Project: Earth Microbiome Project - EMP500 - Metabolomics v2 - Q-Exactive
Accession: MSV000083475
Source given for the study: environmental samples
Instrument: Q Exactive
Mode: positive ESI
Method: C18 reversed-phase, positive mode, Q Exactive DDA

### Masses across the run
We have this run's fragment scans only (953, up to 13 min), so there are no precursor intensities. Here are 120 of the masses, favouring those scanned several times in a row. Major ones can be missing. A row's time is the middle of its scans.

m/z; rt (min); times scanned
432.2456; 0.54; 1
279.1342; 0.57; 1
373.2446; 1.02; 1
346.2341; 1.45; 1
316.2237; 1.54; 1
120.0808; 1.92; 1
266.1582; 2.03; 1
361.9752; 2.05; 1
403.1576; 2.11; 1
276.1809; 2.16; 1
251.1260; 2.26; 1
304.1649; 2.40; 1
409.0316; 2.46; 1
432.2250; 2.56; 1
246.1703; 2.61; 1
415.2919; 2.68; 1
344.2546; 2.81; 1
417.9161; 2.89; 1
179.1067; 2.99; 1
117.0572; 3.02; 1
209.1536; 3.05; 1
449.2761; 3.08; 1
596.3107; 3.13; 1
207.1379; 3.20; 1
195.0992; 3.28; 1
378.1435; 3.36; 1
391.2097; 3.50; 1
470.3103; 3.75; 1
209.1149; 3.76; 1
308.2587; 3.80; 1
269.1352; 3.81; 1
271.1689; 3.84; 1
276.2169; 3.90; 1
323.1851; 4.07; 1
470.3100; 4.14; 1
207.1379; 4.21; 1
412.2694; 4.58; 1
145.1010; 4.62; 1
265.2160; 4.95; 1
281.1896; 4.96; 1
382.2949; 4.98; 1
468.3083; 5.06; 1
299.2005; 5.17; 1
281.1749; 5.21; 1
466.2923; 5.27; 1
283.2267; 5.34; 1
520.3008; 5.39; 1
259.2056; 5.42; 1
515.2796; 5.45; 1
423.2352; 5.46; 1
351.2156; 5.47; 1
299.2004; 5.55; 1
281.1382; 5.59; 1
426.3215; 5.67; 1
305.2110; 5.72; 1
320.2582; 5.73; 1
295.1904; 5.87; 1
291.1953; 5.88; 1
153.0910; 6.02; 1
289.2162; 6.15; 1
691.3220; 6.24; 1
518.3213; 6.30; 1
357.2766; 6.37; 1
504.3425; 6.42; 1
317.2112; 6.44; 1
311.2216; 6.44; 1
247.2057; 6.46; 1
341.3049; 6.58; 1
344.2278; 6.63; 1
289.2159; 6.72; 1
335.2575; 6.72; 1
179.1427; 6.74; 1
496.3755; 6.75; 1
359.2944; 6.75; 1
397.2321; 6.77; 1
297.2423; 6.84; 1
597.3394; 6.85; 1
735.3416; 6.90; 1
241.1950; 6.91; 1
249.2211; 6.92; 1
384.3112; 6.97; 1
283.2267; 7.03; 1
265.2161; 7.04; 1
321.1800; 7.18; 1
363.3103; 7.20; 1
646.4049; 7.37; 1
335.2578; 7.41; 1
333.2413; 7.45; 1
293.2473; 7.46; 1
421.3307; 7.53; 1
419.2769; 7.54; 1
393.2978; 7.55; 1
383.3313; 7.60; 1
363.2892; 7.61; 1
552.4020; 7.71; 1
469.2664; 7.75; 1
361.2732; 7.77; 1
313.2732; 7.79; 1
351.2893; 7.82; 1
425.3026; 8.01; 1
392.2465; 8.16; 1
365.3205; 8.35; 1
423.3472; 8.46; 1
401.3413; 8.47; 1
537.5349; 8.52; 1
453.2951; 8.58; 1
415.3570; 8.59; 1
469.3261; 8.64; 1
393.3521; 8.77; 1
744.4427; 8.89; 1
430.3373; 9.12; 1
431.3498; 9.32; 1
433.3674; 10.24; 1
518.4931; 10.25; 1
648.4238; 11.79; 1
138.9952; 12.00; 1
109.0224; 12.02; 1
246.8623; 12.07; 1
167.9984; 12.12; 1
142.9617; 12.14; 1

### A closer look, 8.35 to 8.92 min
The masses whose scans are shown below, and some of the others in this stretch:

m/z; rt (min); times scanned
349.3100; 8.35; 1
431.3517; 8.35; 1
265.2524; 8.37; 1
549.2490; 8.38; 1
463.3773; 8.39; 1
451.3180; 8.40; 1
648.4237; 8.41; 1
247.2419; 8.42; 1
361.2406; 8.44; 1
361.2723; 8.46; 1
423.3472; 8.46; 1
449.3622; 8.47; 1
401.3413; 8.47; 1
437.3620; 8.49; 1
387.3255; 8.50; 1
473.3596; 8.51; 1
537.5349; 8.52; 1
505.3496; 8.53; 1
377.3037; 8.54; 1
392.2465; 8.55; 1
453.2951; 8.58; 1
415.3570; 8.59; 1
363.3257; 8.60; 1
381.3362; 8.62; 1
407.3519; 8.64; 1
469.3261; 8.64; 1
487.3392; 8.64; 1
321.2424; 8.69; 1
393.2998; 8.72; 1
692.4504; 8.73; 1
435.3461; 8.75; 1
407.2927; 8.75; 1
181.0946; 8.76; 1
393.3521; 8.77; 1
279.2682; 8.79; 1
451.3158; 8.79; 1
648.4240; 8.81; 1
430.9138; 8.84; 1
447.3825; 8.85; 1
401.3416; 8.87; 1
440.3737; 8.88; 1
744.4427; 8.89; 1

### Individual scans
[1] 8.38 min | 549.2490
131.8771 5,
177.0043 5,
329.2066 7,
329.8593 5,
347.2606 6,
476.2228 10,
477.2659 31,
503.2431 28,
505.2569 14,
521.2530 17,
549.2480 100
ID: Best ion formula, uncertain: C33H33N4O4+.
Chance of each structure for C33H32N4O4 [M+H]+: C=Cc1c(C)c2cc3nc4c5c6[nH]c(cc7nc(cc1[nH]2)C(C)=C7CC)c(C)c6C(=O)OC5(O)C(=O)CCC4C3C 0.09 | C=CC1=C(C)c2cc3[nH]c(c4c5[nH]c(cc6nc(cc1n2)C(C)=C6CC)c(C)c5C(=O)OC4=O)C(CCC=O)C3C (in silico) 0.05 | none of these 0.86
Peaks: 476.2228 C32H30NO3+ (loss of CH3N3O) | 477.2659 C31H33N4O+ (loss of C2O3) | 503.2431 C32H31N4O2+ (loss of CH2O2) | 521.2530 C32H33N4O3+ (loss of CO) | 549.2480 C33H33N4O4+ (precursor)

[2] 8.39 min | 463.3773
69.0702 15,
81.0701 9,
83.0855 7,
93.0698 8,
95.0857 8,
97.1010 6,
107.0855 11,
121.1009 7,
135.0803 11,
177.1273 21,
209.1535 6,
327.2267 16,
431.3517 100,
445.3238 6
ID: Best ion formula, uncertain: C29H51O4+. A better scan would help confirm this.
Chance of each structure for C29H50O4 [M+H]+: Alpha-Tocospiro A, CC(=O)C1(O)C(C)=C(C)C(=O)C12CCC(C)(CCCC(C)CCCC(C)CCCC(C)C)O2 0.06 | CC1=C(C)C(=O)C2(CCC(C)(O)CCCC(C)CCCC(C)CCCC(C)C)OC2(C)C1=O 0.04 | CC(=O)C12OC(C)(CCCC(C)CCCC(C)CCCC(C)C)CCC1(O)C(=O)C(C)=C2C 0.03 | CC1=C(CCC(C)(O)CCCC(C)CCCC(C)CCCC(C)C)C(=O)C2(C)OC2(C)C1=O 0.03 | none of these 0.84
Peaks: 69.0702 C5H9+ | 81.0701 C6H9+ | 83.0855 C6H11+ | 93.0698 C7H9+ | 95.0857 C7H11+ | 97.1010 C7H13+ | 107.0855 C8H11+ | 121.1009 C9H13+ | 135.0803 C9H11O+ | 177.1273 C12H17O+ | 209.1535 C13H21O2+ | 431.3517 C28H47O3+ (loss of CH4O)

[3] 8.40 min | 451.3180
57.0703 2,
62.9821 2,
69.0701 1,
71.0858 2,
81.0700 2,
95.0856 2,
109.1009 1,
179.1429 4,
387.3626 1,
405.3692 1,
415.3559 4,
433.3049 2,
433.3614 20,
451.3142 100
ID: Small ions: 109.1009 C8H13+, 95.0856 C7H11+, 81.0700 C6H9+, 71.0858 C5H11+, 69.0701 C5H9+, 57.0703 C4H9+.

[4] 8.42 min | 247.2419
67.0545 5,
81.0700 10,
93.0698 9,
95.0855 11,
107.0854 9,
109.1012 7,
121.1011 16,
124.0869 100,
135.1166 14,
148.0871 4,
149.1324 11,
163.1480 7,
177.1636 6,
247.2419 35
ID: The ion is C18H31+. Much of the strong signal is not assigned to this ion.

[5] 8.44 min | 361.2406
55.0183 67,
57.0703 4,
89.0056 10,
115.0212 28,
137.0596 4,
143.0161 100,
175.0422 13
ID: Tentatively methyl 3-(3-dodecoxy-3-oxopropyl)sulfanylpropanoate, CCCCCCCCCCCCOC(=O)CCSCCC(=O)OC or a related isomer (C19H36O4S, [M+H]+). Likely class: Carboxylic acids and derivatives.
Peaks: 55.0183 C3H3O+ | 57.0703 C4H9+ | 89.0056 C3H5OS+ | 115.0212 C5H7OS+ | 137.0596 C8H9O2+ | 143.0161 C6H7O2S+ | 175.0422 C7H11O3S+ (loss of C12H26O)

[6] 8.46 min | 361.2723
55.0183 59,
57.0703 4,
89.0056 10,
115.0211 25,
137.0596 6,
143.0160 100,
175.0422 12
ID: Best ion formula, uncertain: C23H37O3+. A better scan would help confirm this. Much of the strong signal is not assigned to this ion.

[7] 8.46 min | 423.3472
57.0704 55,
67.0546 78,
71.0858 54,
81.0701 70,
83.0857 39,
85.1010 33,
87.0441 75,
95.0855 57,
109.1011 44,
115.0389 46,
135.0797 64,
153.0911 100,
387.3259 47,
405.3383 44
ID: Best ion formula, uncertain: C26H47O4+.
Peaks: 57.0704 C4H9+ | 67.0546 C5H7+ | 71.0858 C5H11+ | 81.0701 C6H9+ | 83.0857 C6H11+ | 85.1010 C6H13+ | 87.0441 C4H7O2+ | 95.0855 C7H11+ | 109.1011 C8H13+ | 115.0389 C5H7O3+ | 135.0797 C9H11O+ | 153.0911 C9H13O2+ | 387.3259 C26H43O2+ (loss of 2 H2O)

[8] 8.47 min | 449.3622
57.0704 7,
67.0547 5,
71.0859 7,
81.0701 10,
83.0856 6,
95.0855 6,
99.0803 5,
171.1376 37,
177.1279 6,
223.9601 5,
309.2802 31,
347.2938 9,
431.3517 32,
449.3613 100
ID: Best ion formula, uncertain: C28H49O4+.
Peaks: 57.0704 C4H9+ | 67.0547 C5H7+ | 71.0859 C5H11+ | 81.0701 C6H9+ | 83.0856 C6H11+ | 95.0855 C7H11+ | 99.0803 C6H11O+ | 171.1376 C10H19O2+ | 177.1279 C12H17O+ | 347.2938 C23H39O2+ (loss of C5H10O2) | 431.3517 C28H47O3+ (loss of H2O) | 449.3613 C28H49O4+ (precursor)

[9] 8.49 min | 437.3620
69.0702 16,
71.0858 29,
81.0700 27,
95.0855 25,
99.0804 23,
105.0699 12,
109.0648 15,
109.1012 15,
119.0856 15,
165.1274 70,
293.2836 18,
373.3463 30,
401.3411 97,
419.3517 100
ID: The ion is C27H49O4+.
Peaks: 69.0702 C5H9+ | 71.0858 C5H11+ | 81.0700 C6H9+ | 95.0855 C7H11+ | 99.0804 C6H11O+ | 105.0699 C8H9+ | 109.0648 C7H9O+ | 109.1012 C8H13+ | 119.0856 C9H11+ | 165.1274 C11H17O+ | 293.2836 C20H37O+ (loss of C7H12O3) | 373.3463 C26H45O+ (loss of CH2O2 + H2O) | 401.3411 C27H45O2+ (loss of 2 H2O) | 419.3517 C27H47O3+ (loss of H2O)

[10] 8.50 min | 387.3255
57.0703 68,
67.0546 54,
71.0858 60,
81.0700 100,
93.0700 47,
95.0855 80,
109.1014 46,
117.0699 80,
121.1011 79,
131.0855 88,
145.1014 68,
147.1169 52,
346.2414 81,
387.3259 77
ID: The ion is C26H43O2+.
Peaks: 57.0703 C4H9+ | 67.0546 C5H7+ | 71.0858 C5H11+ | 81.0700 C6H9+ | 93.0700 C7H9+ | 95.0855 C7H11+ | 109.1014 C8H13+ | 117.0699 C9H9+ | 121.1011 C9H13+ | 131.0855 C10H11+ | 145.1014 C11H13+ | 147.1169 C11H15+ | 387.3259 C26H43O2+ (precursor)

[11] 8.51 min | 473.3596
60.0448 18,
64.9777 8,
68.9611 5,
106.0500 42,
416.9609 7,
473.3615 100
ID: Small ions: 106.0500 C3H8NO3+, 60.0448 C2H6NO+.

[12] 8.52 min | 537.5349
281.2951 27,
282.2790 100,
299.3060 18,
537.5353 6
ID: Likely N-[2-(hexadecanoylamino)ethyl]hexadecanamide, CCCCCCCCCCCCCCCC(=O)NCCNC(=O)CCCCCCCCCCCCCCC or a close isomer (C34H68N2O2, [M+H]+).
Peaks: 281.2951 C18H37N2+ | 282.2790 C18H36NO+ | 299.3060 C18H39N2O+ | 537.5353 C34H69N2O2+ (precursor)

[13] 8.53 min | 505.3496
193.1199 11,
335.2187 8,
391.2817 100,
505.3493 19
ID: The ion is C28H50NaO6+. Another ion of the same compound would help confirm this.
Peaks: 193.1199 C10H18NaO2+ | 335.2187 C18H32NaO4+ (loss of C10H18O2) | 391.2817 C22H40NaO4+ (loss of C6H10O2) | 505.3493 C28H50NaO6+ (precursor)

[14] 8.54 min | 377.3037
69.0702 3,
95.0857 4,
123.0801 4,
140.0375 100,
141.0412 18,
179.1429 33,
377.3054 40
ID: The ion is C24H41O3+. A better scan would help confirm this. Much of the strong signal is not assigned to this ion.

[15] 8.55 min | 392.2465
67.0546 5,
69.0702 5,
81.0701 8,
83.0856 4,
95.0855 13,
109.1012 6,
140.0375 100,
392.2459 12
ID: Best ion formula, uncertain: C19H38NO5S+.
Peaks: 67.0546 C5H7+ | 69.0702 C5H9+ | 81.0701 C6H9+ | 83.0856 C6H11+ | 95.0855 C7H11+ | 109.1012 C8H13+ | 140.0375 C3H10NO3S+ | 392.2459 C19H38NO5S+ (precursor)

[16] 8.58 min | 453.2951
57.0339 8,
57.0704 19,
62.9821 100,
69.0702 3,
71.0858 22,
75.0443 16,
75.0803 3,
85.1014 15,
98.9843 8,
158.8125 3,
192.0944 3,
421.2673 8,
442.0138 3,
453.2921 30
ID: Small ions: 85.1014 C6H13+, 75.0443 C3H7O2+, 71.0858 C5H11+, 57.0339 C3H5O+.

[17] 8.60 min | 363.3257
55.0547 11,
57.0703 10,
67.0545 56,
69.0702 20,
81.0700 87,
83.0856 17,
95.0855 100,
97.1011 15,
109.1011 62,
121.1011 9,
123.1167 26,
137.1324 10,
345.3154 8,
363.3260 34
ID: The ion is C24H43O2+. Likely class: Fatty Acyls.
Peaks: 55.0547 C4H7+ | 57.0703 C4H9+ | 67.0545 C5H7+ | 69.0702 C5H9+ | 81.0700 C6H9+ | 83.0856 C6H11+ | 95.0855 C7H11+ | 97.1011 C7H13+ | 109.1011 C8H13+ | 121.1011 C9H13+ | 123.1167 C9H15+ | 137.1324 C10H17+ | 345.3154 C24H41O+ (loss of H2O) | 363.3260 C24H43O2+ (precursor)

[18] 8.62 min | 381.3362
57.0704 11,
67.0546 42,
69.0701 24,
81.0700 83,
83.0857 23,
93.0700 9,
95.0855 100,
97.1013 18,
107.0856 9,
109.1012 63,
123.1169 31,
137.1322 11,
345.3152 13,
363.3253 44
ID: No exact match. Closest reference: FA 22:1 ([M+H]+ 339.3258), shifted by +42.0106 (+C2H2O). So [M+H]+ of C24H44O3. The link is tentative.
Peaks: 57.0704 C4H9+ | 67.0546 C5H7+ | 69.0701 C5H9+ | 81.0700 C6H9+ | 83.0857 C6H11+ | 93.0700 C7H9+ | 95.0855 C7H11+ | 97.1013 C7H13+ | 107.0856 C8H11+ | 109.1012 C8H13+ | 123.1169 C9H15+ | 137.1322 C10H17+ | 345.3152 C24H41O+ (loss of 2 H2O) | 363.3253 C24H43O2+ (loss of H2O)

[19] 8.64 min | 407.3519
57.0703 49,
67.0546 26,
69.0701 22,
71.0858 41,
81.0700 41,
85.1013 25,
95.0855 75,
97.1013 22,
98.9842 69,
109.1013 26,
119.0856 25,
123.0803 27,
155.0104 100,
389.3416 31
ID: Best ion formula, uncertain: C26H47O3+.
Peaks: 57.0703 C4H9+ | 67.0546 C5H7+ | 69.0701 C5H9+ | 71.0858 C5H11+ | 81.0700 C6H9+ | 85.1013 C6H13+ | 95.0855 C7H11+ | 97.1013 C7H13+ | 109.1013 C8H13+ | 119.0856 C9H11+ | 123.0803 C8H11O+ | 389.3416 C26H45O2+ (loss of H2O)

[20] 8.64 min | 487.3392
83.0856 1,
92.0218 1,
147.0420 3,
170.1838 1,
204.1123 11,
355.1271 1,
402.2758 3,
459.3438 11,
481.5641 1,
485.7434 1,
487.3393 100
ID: Best ion formula, uncertain: C28H48NaO5+. Another ion of the same compound would help confirm this.
Peaks: 83.0856 C6H11+ | 147.0420 C7H8NaO2+ | 459.3438 C27H48NaO4+ (loss of CO) | 487.3393 C28H48NaO5+ (precursor)

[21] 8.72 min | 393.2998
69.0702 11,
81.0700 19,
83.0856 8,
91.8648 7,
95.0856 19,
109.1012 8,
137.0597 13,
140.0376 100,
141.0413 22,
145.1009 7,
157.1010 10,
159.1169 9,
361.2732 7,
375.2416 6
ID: Best ion formula, uncertain: C24H41O4+. Much of the strong signal is not assigned to this ion.

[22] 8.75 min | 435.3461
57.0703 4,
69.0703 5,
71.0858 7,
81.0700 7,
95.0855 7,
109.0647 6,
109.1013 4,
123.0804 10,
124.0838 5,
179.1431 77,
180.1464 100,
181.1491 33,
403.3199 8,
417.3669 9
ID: The ion is C27H47O4+. A better scan would help confirm this.

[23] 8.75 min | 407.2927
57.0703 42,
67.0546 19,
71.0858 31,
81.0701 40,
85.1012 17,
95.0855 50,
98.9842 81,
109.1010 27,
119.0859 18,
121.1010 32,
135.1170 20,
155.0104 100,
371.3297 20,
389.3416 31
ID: Best ion formula, uncertain: C28H39O2+. A better scan would help confirm this.
Peaks: 57.0703 C4H9+ | 67.0546 C5H7+ | 71.0858 C5H11+ | 81.0701 C6H9+ | 85.1012 C6H13+ | 95.0855 C7H11+ | 109.1010 C8H13+ | 119.0859 C9H11+ | 121.1010 C9H13+ | 135.1170 C10H15+

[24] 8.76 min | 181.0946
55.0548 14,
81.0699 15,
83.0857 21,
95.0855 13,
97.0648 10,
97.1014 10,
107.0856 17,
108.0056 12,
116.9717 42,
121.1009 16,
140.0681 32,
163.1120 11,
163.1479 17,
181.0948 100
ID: C7H14N2NaO2+; most likely C7H14N2O2 as [M+Na]+. No structure assigned. A better scan would help confirm this.
Peaks: 55.0548 C4H7+ (loss of C3H7N2NaO2) | 81.0699 C6H9+ (loss of CH5N2NaO2) | 83.0857 C6H11+ (loss of CH3N2NaO2) | 95.0855 C7H11+ (loss of H3N2NaO2) | 97.0648 C6H9O+ (loss of CH5N2NaO) | 97.1014 C7H13+ (loss of HN2NaO2) | 108.0056 C3H3NNaO2+ (loss of C4H11N) | 140.0681 C5H11NNaO2+ (loss of C2H3N) | 181.0948 C7H14N2NaO2+ (precursor)

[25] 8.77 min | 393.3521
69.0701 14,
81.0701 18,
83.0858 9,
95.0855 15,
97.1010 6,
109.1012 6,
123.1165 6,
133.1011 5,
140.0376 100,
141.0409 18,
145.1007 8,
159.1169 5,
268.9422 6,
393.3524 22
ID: Small ions: 159.1169 C12H15+, 145.1007 C11H13+, 133.1011 C10H13+, 123.1165 C9H15+, 109.1012 C8H13+, 97.1010 C7H13+, 95.0855 C7H11+, 83.0858 C6H11+, 81.0701 C6H9+, 69.0701 C5H9+.

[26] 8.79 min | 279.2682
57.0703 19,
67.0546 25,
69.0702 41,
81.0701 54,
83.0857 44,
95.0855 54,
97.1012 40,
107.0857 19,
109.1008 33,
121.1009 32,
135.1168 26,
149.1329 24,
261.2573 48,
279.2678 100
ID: The ion is C19H35O+.
Peaks: 57.0703 C4H9+ | 67.0546 C5H7+ | 69.0702 C5H9+ | 81.0701 C6H9+ (loss of C13H26O) | 83.0857 C6H11+ (loss of C13H24O) | 95.0855 C7H11+ (loss of C12H24O) | 97.1012 C7H13+ (loss of C12H22O) | 107.0857 C8H11+ (loss of C11H24O) | 109.1008 C8H13+ (loss of C11H22O) | 121.1009 C9H13+ (loss of C10H22O) | 135.1168 C10H15+ (loss of C9H20O) | 149.1329 C11H17+ (loss of C8H18O) | 261.2573 C19H33+ (loss of H2O) | 279.2678 C19H35O+ (precursor)

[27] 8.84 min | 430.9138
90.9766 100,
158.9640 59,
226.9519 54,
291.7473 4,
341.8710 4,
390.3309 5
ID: Likely salt cluster ion.

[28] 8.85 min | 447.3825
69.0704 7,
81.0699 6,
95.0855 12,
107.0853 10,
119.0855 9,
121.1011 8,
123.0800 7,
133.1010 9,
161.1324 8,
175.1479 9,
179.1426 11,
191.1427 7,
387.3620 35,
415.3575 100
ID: The ion is C29H51O3+.
Peaks: 69.0704 C5H9+ | 81.0699 C6H9+ | 95.0855 C7H11+ | 107.0853 C8H11+ | 119.0855 C9H11+ | 121.1011 C9H13+ | 123.0800 C8H11O+ | 133.1010 C10H13+ | 161.1324 C12H17+ | 175.1479 C13H19+ | 179.1426 C12H19O+ | 191.1427 C13H19O+ | 387.3620 C27H47O+ (loss of C2H4O2) | 415.3575 C28H47O2+ (loss of CH4O)

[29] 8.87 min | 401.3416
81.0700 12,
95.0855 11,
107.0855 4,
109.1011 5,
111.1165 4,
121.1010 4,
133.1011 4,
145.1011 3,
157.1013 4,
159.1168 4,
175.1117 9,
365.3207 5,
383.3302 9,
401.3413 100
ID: Likely 7-Oxocholesterol, CC(C)CCCC(C)C1CCC2C3C(=O)C=C4CC(O)CCC4(C)C3CCC12C or a close isomer (C27H44O2, [M+H]+).
Chance of each structure for C27H44O2 [M+H]+: 7-Oxocholesterol, CC(C)CCCC(C)C1CCC2C3C(=O)C=C4CC(O)CCC4(C)C3CCC12C 0.45 | CC(C)CCCC(C)C1CCC2C3C(=O)C4OC45CCCCC5(C)C3CCC12C 0.06 | 7-Dehydrocholesterol 5,6-oxide, CC(C)CCCC(C)C1CCC2C3=CC4OC45CC(O)CCC5(C)C3CCC21C 0.04 | none of these 0.45
Peaks: 81.0700 C6H9+ | 95.0855 C7H11+ | 107.0855 C8H11+ | 109.1011 C8H13+ | 111.1165 C8H15+ | 121.1010 C9H13+ | 133.1011 C10H13+ | 145.1011 C11H13+ | 157.1013 C12H13+ | 159.1168 C12H15+ | 175.1117 C12H15O+ | 365.3207 C27H41+ (loss of 2 H2O) | 383.3302 C27H43O+ (loss of H2O) | 401.3413 C27H45O2+ (precursor)

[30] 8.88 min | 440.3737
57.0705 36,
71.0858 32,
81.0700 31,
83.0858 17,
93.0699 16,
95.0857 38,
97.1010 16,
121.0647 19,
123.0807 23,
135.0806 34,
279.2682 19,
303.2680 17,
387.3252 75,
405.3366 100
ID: Best ion formula, uncertain: C26H50NO4+.
Peaks: 57.0705 C4H9+ | 71.0858 C5H11+ | 81.0700 C6H9+ | 83.0858 C6H11+ | 93.0699 C7H9+ | 95.0857 C7H11+ | 97.1010 C7H13+ | 121.0647 C8H9O+ | 123.0807 C8H11O+ | 135.0806 C9H11O+ | 279.2682 C19H35O+ (loss of C7H15NO3) | 387.3252 C26H43O2+ (loss of 2 H2O + NH3) | 405.3366 C26H45O3+ (loss of H2O + NH3)

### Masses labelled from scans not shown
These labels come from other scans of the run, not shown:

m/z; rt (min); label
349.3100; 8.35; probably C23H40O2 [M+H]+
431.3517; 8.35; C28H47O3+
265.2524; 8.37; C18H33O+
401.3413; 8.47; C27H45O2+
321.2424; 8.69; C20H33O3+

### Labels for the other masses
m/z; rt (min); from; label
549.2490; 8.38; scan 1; tentatively C33H33N4O4+
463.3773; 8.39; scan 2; tentatively C29H51O4+
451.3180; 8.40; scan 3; not assigned
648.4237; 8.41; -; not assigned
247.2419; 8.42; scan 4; probably C18H31+ (the spectrum may be mixed)
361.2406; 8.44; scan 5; tentatively methyl 3-(3-dodecoxy-3-oxopropyl)sulfanylpropanoate or an isomer, C19H36O4S [M+H]+, usually a lab contaminant
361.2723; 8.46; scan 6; tentatively C23H37O3+ (the spectrum may be mixed)
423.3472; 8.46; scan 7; tentatively C26H47O4+
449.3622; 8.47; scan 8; tentatively C28H49O4+
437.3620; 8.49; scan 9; C27H49O4+
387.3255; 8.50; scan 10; C26H43O2+
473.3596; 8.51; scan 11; not assigned
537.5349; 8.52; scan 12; likely N-[2-(hexadecanoylamino)ethyl]hexadecanamide or an isomer, C34H68N2O2 [M+H]+, usually a lab contaminant
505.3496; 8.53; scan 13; probably C28H50NaO6+
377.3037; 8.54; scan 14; probably C24H41O3+ (the spectrum may be mixed)
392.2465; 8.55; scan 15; tentatively C19H38NO5S+
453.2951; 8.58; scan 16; not assigned
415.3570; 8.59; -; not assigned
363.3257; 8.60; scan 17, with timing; probably [M+H-H2O]+ of the molecule that gives 381.3362 (C24H44O3)
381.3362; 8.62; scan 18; probably C24H44O3 [M+H]+
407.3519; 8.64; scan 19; tentatively C26H47O3+
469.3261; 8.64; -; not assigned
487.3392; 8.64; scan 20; tentatively C28H48NaO5+
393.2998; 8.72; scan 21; tentatively C24H41O4+ (the spectrum may be mixed)
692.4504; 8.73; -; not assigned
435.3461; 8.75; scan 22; probably C27H47O4+
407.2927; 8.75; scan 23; tentatively C28H39O2+
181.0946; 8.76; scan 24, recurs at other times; probably C7H14N2O2 [M+Na]+ (perhaps background, or a peak's tail)
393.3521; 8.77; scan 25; not assigned
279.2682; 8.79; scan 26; C19H35O+
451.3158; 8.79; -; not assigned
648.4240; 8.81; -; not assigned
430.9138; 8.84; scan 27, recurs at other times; probably a salt cluster ion (perhaps background, or a peak's tail)
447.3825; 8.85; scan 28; C29H51O3+
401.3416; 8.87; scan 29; likely 7-Oxocholesterol or an isomer, C27H44O2 [M+H]+
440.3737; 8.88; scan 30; tentatively C26H50NO4+
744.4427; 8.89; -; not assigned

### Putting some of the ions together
- At 8.62 min, 2 masses probably come from one molecule, C24H44O3: 381.3362 [M+H]+ and 363.3257 [M+H-H2O]+.